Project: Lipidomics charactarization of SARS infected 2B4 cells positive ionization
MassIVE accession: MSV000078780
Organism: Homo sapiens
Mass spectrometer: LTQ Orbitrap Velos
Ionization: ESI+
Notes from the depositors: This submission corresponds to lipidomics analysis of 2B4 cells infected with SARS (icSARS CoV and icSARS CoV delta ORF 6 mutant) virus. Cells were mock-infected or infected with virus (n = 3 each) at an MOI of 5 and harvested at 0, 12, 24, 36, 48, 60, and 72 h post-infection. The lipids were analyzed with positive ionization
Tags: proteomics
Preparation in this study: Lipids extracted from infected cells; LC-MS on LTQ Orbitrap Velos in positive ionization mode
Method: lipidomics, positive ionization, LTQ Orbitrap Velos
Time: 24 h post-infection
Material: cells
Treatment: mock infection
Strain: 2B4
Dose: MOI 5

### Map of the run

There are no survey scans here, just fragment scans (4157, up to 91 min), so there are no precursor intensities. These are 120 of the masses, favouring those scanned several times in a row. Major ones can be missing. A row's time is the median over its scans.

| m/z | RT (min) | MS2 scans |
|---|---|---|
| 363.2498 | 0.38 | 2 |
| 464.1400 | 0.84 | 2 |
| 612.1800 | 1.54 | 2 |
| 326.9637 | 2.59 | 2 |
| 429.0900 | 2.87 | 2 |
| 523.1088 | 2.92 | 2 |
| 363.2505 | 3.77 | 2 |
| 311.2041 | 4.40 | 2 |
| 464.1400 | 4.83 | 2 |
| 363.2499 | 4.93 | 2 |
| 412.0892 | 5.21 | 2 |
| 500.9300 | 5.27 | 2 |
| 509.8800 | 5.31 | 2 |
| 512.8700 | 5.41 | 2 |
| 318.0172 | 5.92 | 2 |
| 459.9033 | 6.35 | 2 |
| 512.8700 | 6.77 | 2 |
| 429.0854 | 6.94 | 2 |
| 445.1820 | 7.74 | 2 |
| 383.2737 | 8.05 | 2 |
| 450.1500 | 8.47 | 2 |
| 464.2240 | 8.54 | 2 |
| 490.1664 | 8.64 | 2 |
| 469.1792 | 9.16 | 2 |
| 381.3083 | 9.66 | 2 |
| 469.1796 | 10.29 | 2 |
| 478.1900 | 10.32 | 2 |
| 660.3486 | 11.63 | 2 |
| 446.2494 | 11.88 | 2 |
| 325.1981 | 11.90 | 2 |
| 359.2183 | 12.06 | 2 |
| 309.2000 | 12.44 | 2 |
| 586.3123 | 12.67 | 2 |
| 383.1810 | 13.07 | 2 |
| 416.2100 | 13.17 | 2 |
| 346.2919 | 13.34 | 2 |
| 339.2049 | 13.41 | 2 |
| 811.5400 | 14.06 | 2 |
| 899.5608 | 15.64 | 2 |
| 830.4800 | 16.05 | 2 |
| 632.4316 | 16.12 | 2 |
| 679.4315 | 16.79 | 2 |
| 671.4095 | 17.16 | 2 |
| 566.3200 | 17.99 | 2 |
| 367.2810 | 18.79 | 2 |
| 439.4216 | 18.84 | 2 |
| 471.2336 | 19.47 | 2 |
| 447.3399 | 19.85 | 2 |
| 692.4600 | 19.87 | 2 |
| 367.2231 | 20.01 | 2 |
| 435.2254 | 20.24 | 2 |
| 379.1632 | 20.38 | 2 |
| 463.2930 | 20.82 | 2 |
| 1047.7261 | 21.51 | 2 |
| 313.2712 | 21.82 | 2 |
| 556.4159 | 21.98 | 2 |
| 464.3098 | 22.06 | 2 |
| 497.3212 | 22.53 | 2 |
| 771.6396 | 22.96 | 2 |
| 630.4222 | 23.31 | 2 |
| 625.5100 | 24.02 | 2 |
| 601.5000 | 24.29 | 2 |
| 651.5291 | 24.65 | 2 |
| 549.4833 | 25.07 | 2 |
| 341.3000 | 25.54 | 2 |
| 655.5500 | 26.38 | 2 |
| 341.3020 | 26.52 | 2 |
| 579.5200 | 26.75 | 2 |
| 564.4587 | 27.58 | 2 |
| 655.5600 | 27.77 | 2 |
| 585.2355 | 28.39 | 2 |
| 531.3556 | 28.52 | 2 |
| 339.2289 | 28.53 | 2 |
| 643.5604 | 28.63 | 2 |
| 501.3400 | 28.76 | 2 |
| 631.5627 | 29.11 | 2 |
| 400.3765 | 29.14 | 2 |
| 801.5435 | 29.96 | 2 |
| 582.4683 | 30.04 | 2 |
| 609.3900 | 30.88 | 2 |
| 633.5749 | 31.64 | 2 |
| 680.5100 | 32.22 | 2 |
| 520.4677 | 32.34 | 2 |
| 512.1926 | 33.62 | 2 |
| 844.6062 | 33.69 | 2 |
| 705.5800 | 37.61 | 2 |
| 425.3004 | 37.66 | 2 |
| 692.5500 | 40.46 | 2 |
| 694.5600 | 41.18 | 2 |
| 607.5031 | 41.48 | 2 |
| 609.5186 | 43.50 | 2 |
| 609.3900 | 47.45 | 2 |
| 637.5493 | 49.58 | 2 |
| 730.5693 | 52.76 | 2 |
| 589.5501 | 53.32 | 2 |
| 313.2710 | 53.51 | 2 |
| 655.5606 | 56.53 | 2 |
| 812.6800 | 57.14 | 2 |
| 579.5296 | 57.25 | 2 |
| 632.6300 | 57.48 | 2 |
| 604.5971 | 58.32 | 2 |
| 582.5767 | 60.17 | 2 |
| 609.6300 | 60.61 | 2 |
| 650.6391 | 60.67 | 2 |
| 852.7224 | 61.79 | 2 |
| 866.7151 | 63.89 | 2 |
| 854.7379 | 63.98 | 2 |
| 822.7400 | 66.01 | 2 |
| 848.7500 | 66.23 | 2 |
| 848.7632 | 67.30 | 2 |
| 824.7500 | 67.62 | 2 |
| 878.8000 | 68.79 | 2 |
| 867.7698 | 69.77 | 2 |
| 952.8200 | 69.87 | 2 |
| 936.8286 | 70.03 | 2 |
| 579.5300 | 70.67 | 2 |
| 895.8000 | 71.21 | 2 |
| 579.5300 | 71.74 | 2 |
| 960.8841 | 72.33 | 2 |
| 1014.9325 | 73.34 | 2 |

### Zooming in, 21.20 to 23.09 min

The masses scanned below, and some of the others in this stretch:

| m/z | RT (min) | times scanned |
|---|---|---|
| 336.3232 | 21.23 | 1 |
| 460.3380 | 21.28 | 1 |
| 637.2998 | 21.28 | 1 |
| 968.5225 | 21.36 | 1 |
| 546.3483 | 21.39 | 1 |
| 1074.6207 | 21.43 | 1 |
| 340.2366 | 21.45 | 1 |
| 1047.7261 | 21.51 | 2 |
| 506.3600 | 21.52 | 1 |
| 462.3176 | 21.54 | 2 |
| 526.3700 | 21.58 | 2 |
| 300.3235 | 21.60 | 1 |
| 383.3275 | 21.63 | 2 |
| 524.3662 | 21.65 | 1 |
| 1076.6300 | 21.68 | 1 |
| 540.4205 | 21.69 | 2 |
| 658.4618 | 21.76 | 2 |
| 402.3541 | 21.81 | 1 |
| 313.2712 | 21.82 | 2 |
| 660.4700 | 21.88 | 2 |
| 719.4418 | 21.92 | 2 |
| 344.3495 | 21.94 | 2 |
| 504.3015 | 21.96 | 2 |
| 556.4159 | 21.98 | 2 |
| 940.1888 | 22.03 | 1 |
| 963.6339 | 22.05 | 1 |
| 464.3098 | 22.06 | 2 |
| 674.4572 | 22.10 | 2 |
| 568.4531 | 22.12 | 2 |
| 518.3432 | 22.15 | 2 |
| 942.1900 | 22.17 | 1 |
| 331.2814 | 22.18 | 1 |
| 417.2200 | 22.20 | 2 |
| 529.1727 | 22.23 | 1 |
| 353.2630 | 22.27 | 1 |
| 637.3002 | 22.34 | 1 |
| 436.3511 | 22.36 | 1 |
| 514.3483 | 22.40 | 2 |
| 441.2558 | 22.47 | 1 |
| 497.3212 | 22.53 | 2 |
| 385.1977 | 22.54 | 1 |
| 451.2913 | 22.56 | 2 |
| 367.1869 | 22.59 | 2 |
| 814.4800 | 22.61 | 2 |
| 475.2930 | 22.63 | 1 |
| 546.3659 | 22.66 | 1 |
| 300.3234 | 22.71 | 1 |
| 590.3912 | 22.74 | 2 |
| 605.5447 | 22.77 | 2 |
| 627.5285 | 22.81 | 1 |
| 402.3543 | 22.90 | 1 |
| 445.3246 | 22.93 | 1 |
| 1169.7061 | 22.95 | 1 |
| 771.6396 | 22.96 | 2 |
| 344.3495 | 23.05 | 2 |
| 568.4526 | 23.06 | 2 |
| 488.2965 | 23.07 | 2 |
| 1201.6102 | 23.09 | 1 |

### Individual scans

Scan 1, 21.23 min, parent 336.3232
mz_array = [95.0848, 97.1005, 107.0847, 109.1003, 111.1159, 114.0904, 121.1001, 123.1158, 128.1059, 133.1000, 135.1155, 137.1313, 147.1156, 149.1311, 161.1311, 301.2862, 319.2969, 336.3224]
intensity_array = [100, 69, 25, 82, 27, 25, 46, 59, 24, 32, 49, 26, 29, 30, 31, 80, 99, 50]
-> A weak lead: FA 22:2 amide, C22H41NO, [M+H]+.
Annotated peaks:
  m/z 336.3224 precursor
  m/z 319.2969 C22H39O+
  m/z 301.2862 C22H37+
  m/z 161.1311 C12H17+
  m/z 149.1311 C11H17+
  m/z 147.1156 C11H15+
  m/z 137.1313 C10H17+
  m/z 135.1155 C10H15+
  m/z 133.1000 C10H13+
  m/z 128.1059 C7H14NO+
  m/z 123.1158 C9H15+
  m/z 121.1001 C9H13+
  m/z 114.0904 C6H12NO+
  m/z 111.1159 C8H15+
  m/z 109.1003 C8H13+
  m/z 107.0847 C8H11+
  m/z 97.1005 C7H13+
  m/z 95.0848 C7H11+

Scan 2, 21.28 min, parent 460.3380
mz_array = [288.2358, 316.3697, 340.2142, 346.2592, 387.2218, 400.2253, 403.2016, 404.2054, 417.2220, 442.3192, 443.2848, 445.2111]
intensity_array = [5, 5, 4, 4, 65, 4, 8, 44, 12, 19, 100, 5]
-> Ion formula probably C28H46NO4+. This scan alone may not settle the call. Some main peaks are unassigned, so the spectrum may be mixed.

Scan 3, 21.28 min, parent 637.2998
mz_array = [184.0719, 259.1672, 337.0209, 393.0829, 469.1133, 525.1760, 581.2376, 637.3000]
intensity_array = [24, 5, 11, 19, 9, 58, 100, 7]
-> [M+H]+ of C33H50O8P2; best candidate, uncertain: CC(C)(C)c1ccc(OP2(=O)OCC3(CO2)COP(=O)(Oc2ccc(C(C)(C)C)cc2C(C)(C)C)OC3)c(C(C)(C)C)c1. This scan alone may not settle the call.
Structure candidates for C33H50O8P2 [M+H]+, most likely first:
  CC(C)(C)c1ccc(OP2(=O)OCC3(CO2)COP(=O)(Oc2ccc(C(C)(C)C)cc2C(C)(C)C)OC3)c(C(C)(C)C)c1 (0.59)
  not listed (0.41)
Annotated peaks:
  m/z 637.3000 precursor
  m/z 581.2376 C29H43O8P2+
  m/z 525.1760 C25H35O8P2+
  m/z 469.1133 C21H27O8P2+
  m/z 393.0829 C15H23O8P2+
  m/z 337.0209 C11H15O8P2+
  m/z 259.1672 C17H23O2+

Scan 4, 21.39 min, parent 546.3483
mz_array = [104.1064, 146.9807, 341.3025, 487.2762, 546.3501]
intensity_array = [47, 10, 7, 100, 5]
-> Lipid LPC 18:0 (C26H54NO7P, [M+Na]+), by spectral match. Class: lysophosphatidylcholine.
Annotated peaks:
  m/z 546.3501 precursor
  m/z 487.2762 C23H45NaO7P+
  m/z 341.3025 C21H41O3+
  m/z 146.9807 C2H5NaO4P+
  m/z 104.1064 C5H14NO+

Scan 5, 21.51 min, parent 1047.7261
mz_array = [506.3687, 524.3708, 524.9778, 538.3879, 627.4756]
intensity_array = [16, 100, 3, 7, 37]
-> Composition C52H109N2O14P2+; not identified further. This scan alone may not settle the call. Some main peaks are unassigned, so the spectrum may be mixed.

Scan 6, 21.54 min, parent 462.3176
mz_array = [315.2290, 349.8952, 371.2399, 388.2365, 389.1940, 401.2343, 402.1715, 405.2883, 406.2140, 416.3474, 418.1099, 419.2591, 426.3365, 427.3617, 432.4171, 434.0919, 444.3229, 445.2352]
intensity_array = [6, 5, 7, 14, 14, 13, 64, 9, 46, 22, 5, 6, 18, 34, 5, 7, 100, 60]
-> Ion formula probably C27H44NO5+. This scan alone may not settle the call. Some main peaks are unassigned, so the spectrum may be mixed.

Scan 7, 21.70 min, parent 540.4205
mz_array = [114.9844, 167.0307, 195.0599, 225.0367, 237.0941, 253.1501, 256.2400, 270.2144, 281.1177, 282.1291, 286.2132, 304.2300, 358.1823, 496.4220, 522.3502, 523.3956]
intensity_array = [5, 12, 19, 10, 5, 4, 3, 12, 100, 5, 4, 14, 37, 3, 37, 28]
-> Ion formula probably C31H58NO6+.

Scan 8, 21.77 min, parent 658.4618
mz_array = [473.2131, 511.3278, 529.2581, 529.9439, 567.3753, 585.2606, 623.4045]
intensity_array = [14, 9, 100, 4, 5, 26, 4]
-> Composition C39H64NO7+; not identified further. This scan alone may not settle the call. Some main peaks are unassigned, so the spectrum may be mixed.

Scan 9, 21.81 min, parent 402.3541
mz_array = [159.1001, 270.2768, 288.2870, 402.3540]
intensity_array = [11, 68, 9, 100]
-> Ion formula probably C23H48NO4+.
Annotated peaks:
  m/z 402.3540 precursor
  m/z 288.2870 C17H38NO2+
  m/z 270.2768 C17H36NO+
  m/z 159.1001 C8H15O3+

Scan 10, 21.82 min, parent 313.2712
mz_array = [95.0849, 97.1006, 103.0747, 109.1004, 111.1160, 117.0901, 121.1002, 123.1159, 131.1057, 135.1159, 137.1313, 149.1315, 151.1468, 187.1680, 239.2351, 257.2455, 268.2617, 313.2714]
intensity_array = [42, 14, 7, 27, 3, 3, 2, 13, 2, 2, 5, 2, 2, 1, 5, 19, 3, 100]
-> Composition C19H37O3+; not identified further. Likely class: Glycerolipids.
Annotated peaks:
  m/z 313.2714 precursor
  m/z 257.2455 C16H33O2+
  m/z 239.2351 C16H31O+
  m/z 151.1468 C11H19+
  m/z 137.1313 C10H17+
  m/z 135.1159 C10H15+
  m/z 123.1159 C9H15+
  m/z 121.1002 C9H13+
  m/z 117.0901 C6H13O2+
  m/z 111.1160 C8H15+
  m/z 109.1004 C8H13+
  m/z 103.0747 C5H11O2+
  m/z 97.1006 C7H13+
  m/z 95.0849 C7H11+

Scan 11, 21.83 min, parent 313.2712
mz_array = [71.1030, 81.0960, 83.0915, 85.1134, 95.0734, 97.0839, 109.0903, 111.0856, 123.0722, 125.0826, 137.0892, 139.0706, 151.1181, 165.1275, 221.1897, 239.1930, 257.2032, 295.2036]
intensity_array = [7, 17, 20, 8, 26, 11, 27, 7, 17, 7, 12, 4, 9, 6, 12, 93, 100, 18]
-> Composition C19H37O3+; not identified further. This scan alone may not settle the call. Some main peaks are unassigned, so the spectrum may be mixed.

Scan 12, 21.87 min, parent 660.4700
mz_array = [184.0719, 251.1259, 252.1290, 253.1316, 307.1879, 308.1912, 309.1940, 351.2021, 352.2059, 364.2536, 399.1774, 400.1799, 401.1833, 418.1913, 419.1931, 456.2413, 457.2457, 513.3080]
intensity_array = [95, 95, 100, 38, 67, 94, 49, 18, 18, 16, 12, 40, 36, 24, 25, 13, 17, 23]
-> Not annotated.

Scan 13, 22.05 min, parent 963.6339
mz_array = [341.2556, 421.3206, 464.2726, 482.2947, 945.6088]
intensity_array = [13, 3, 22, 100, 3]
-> Ion formula probably C46H97N2O14P2+. This scan alone may not settle the call.
Annotated peaks:
  m/z 464.2726 C22H43NO7P+
  m/z 341.2556 C22H33N2O+

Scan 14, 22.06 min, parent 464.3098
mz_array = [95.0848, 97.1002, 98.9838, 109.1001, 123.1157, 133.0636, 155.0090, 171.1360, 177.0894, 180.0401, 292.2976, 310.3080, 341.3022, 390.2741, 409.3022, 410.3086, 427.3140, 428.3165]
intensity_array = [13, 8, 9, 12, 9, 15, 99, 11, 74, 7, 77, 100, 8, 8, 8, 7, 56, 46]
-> Likely formula C23H46NO6P ([M+H]+, ion C23H47NO6P+). Likely class: Glycerophospholipids.
Annotated peaks:
  m/z 390.2741 C20H41NO4P+
  m/z 341.3022 C21H41O3+
  m/z 310.3080 C20H40NO+
  m/z 292.2976 C20H38N+
  m/z 180.0401 C5H11NO4P+
  m/z 177.0894 C11H13O2+
  m/z 171.1360 C10H19O2+
  m/z 155.0090 C3H8O5P+
  m/z 133.0636 C9H9O+
  m/z 123.1157 C9H15+
  m/z 109.1001 C8H13+
  m/z 98.9838 H4O4P+
  m/z 97.1002 C7H13+
  m/z 95.0848 C7H11+

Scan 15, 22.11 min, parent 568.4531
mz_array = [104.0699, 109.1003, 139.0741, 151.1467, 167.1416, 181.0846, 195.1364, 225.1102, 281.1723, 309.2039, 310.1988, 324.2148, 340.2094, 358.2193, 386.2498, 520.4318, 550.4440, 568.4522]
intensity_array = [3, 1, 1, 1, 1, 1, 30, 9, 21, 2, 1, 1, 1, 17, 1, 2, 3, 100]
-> Ion formula probably C33H62NO6+.
Annotated peaks:
  m/z 568.4522 precursor
  m/z 550.4440 C33H60NO5+
  m/z 520.4318 C32H58NO4+
  m/z 358.2193 C18H32NO6+
  m/z 309.2039 C18H29O4+
  m/z 281.1723 C16H25O4+
  m/z 225.1102 C12H17O4+
  m/z 195.1364 C12H19O2+
  m/z 181.0846 C10H13O3+
  m/z 151.1467 C11H19+
  m/z 139.0741 C8H11O2+
  m/z 104.0699 C4H10NO2+

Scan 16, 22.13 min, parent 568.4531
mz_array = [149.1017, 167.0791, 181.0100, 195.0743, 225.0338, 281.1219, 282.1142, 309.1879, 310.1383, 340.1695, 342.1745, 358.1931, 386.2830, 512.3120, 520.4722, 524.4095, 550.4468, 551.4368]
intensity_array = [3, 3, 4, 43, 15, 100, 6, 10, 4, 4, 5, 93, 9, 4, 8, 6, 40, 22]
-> Ion formula probably C33H62NO6+. This scan alone may not settle the call.

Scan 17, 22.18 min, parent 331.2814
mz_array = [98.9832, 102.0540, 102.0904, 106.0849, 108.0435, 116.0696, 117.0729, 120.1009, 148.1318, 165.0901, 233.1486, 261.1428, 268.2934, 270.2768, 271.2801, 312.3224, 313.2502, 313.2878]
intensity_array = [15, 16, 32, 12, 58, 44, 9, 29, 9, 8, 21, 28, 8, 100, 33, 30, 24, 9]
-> Ion formula probably C19H39O4+. This scan alone may not settle the call.

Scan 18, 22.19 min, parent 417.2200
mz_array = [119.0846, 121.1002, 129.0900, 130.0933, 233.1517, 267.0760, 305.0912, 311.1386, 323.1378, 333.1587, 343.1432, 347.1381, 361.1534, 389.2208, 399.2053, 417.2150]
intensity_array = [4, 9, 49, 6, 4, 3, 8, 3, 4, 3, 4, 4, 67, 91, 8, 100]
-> By mass alone: 129.0900 C7H13O2+, 121.1002 C9H13+.

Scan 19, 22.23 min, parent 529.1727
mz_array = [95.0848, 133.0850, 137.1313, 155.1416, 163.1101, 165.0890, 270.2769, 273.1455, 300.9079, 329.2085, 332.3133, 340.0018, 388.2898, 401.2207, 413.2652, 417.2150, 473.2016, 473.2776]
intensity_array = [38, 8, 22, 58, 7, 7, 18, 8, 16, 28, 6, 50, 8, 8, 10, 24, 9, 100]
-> By mass alone: 155.1416 C10H19O+, 137.1313 C10H17+, 133.0850 C6H13O3+, 95.0848 C7H11+.

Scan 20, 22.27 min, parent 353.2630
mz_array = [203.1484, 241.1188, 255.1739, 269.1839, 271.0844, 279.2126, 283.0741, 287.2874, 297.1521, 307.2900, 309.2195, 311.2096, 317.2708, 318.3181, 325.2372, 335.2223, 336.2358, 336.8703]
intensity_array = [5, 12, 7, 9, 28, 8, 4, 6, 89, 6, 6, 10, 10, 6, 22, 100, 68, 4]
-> Ion formula probably C19H38NaO4+. Another ion of the same compound would help confirm this.

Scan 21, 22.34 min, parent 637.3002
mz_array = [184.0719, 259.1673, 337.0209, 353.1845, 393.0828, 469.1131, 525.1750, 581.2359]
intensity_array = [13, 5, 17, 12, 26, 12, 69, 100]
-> [M+H]+ of C33H50O8P2; best candidate, uncertain: CC(C)(C)c1ccc(OP2(=O)OCC3(CO2)COP(=O)(Oc2ccc(C(C)(C)C)cc2C(C)(C)C)OC3)c(C(C)(C)C)c1. This scan alone may not settle the call.
Structure candidates for C33H50O8P2 [M+H]+, most likely first:
  CC(C)(C)c1ccc(OP2(=O)OCC3(CO2)COP(=O)(Oc2ccc(C(C)(C)C)cc2C(C)(C)C)OC3)c(C(C)(C)C)c1 (0.60)
  not listed (0.40)
Annotated peaks:
  m/z 581.2359 C29H43O8P2+
  m/z 525.1750 C25H35O8P2+
  m/z 469.1131 C21H27O8P2+
  m/z 393.0828 C15H23O8P2+
  m/z 353.1845 C19H30O4P+
  m/z 337.0209 C11H15O8P2+
  m/z 259.1673 C17H23O2+

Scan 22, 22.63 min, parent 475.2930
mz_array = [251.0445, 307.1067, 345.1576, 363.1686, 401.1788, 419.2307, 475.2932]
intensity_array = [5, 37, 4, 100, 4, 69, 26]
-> Likely formula C28H43O4P ([M+H]+, ion C28H44O4P+). Likely class: Organic phosphoric acids and derivatives.
Structure candidates for C28H43O4P [M+H]+, most likely first:
  bis(2,4-ditert-butylphenyl) hydrogen phosphate, CC(C)(C)c1ccc(OP(=O)(O)Oc2ccc(C(C)(C)C)cc2C(C)(C)C)c(C(C)(C)C)c1 (0.35)
  not listed (0.65)
Annotated peaks:
  m/z 475.2932 precursor
  m/z 419.2307 C24H36O4P+
  m/z 363.1686 C20H28O4P+
  m/z 345.1576 C20H26O3P+
  m/z 307.1067 C16H20O4P+
  m/z 251.0445 C12H12O4P+

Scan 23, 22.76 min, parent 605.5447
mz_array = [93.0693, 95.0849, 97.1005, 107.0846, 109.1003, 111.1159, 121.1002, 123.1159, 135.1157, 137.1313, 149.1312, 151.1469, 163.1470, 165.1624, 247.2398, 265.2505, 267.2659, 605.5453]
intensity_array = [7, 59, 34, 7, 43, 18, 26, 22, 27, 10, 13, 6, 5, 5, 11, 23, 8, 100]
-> Likely formula C39H74O5 ([M+H-H2O]+, ion C39H73O4+). Likely class: Glycerolipids.
Annotated peaks:
  m/z 605.5453 precursor
  m/z 267.2659 C18H35O+
  m/z 265.2505 C18H33O+
  m/z 247.2398 C18H31+
  m/z 165.1624 C12H21+
  m/z 163.1470 C12H19+
  m/z 151.1469 C11H19+
  m/z 149.1312 C11H17+
  m/z 137.1313 C10H17+
  m/z 135.1157 C10H15+
  m/z 123.1159 C9H15+
  m/z 121.1002 C9H13+
  m/z 111.1159 C8H15+
  m/z 109.1003 C8H13+
  m/z 107.0846 C8H11+
  m/z 97.1005 C7H13+
  m/z 95.0849 C7H11+
  m/z 93.0693 C7H9+

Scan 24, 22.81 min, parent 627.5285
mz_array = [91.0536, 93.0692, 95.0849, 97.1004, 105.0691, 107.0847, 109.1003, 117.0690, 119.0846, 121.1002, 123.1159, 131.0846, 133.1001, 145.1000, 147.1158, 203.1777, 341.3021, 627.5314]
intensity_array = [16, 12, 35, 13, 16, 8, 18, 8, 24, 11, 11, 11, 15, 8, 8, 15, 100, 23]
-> Likely formula C41H72O5 ([M+H-H2O]+, ion C41H71O4+). Likely class: Glycerolipids.
Annotated peaks:
  m/z 627.5314 precursor
  m/z 341.3021 C21H41O3+
  m/z 203.1777 C15H23+
  m/z 147.1158 C11H15+
  m/z 145.1000 C11H13+
  m/z 133.1001 C10H13+
  m/z 131.0846 C10H11+
  m/z 123.1159 C9H15+
  m/z 121.1002 C9H13+
  m/z 119.0846 C9H11+
  m/z 117.0690 C9H9+
  m/z 109.1003 C8H13+
  m/z 107.0847 C8H11+
  m/z 105.0691 C8H9+
  m/z 97.1004 C7H13+
  m/z 95.0849 C7H11+
  m/z 93.0692 C7H9+
  m/z 91.0536 C7H7+

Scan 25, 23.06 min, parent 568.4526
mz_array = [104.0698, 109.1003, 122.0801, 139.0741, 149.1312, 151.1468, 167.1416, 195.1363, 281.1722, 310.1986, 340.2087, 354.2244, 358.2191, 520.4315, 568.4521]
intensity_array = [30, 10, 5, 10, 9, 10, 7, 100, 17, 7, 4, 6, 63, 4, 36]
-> Ion formula probably C33H62NO6+.
Annotated peaks:
  m/z 568.4521 precursor
  m/z 358.2191 C18H32NO6+
  m/z 354.2244 C19H32NO5+
  m/z 340.2087 C18H30NO5+
  m/z 310.1986 C17H28NO4+
  m/z 281.1722 C16H25O4+
  m/z 195.1363 C12H19O2+
  m/z 167.1416 C11H19O+
  m/z 151.1468 C11H19+
  m/z 149.1312 C11H17+
  m/z 139.0741 C8H11O2+
  m/z 122.0801 C4H12NO3+
  m/z 109.1003 C8H13+
  m/z 104.0698 C4H10NO2+

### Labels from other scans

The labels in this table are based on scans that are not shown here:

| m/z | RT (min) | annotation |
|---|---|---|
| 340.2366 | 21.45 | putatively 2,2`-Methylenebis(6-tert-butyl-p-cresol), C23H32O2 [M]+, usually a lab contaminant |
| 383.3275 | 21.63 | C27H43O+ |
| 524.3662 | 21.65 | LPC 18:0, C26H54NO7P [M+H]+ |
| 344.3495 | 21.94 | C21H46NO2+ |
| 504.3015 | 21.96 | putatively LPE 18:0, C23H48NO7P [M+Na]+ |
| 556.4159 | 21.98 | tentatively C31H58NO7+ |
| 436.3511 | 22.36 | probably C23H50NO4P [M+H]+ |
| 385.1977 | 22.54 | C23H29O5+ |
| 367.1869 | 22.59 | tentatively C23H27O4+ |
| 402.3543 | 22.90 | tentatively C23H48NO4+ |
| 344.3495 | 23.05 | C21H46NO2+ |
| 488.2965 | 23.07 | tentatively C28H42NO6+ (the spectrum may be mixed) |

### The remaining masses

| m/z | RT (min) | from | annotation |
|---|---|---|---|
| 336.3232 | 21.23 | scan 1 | tentatively FA 22:2 amide, C22H41NO [M+H]+, usually a lab contaminant |
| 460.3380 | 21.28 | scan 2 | tentatively C28H46NO4+ (the spectrum may be mixed) |
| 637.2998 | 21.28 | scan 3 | tentatively CC(C)(C)c1ccc(OP2(=O)OCC3(CO2)COP(=O)(Oc2ccc(C(C)(C)C)cc2C(C)(C)C)OC3)c(C(C)(C)C)c1, C33H50O8P2 [M+H]+, usually a lab contaminant |
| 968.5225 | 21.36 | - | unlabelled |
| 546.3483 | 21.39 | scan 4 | putatively LPC 18:0, C26H54NO7P [M+Na]+ |
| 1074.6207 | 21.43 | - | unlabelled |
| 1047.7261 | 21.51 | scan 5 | probably C52H109N2O14P2+ (the spectrum may be mixed) |
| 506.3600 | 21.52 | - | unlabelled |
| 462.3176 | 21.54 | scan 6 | tentatively C27H44NO5+ (the spectrum may be mixed) |
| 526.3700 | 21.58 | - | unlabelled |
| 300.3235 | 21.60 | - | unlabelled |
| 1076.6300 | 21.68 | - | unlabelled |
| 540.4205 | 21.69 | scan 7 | tentatively C31H58NO6+ |
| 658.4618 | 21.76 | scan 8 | probably C39H64NO7+ (the spectrum may be mixed) |
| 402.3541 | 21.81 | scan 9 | tentatively C23H48NO4+ |
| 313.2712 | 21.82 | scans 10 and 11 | C19H37O3+ |
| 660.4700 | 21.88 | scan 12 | unlabelled |
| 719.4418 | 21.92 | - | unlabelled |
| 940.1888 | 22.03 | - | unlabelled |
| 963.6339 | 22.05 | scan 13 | tentatively C46H97N2O14P2+ |
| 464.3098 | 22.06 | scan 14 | probably C23H46NO6P [M+H]+ |
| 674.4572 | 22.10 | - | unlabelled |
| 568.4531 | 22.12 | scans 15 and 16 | tentatively C33H62NO6+ |
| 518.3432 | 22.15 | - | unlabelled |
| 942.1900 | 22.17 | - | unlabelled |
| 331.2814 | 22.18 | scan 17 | tentatively C19H39O4+ |
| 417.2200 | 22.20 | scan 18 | unlabelled |
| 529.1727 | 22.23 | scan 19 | unlabelled |
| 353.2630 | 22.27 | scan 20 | tentatively C19H38NaO4+ |
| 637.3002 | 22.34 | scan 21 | tentatively CC(C)(C)c1ccc(OP2(=O)OCC3(CO2)COP(=O)(Oc2ccc(C(C)(C)C)cc2C(C)(C)C)OC3)c(C(C)(C)C)c1, C33H50O8P2 [M+H]+, usually a lab contaminant |
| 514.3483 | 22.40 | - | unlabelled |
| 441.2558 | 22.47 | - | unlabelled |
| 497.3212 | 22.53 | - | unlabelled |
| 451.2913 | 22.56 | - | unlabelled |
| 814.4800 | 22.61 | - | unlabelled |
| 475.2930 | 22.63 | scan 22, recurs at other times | probably C28H43O4P [M+H]+ (perhaps background, or a peak's tail) |
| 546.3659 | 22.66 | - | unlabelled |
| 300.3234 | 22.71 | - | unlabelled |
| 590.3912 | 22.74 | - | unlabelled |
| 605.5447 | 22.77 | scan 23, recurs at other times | probably C39H74O5 [M+H-H2O]+ (perhaps background, or a peak's tail) |
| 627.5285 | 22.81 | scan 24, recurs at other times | probably C41H72O5 [M+H-H2O]+ (perhaps background, or a peak's tail) |
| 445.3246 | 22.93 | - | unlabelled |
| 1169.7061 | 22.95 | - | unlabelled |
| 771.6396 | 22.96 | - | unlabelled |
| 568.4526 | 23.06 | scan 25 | tentatively C33H62NO6+ |
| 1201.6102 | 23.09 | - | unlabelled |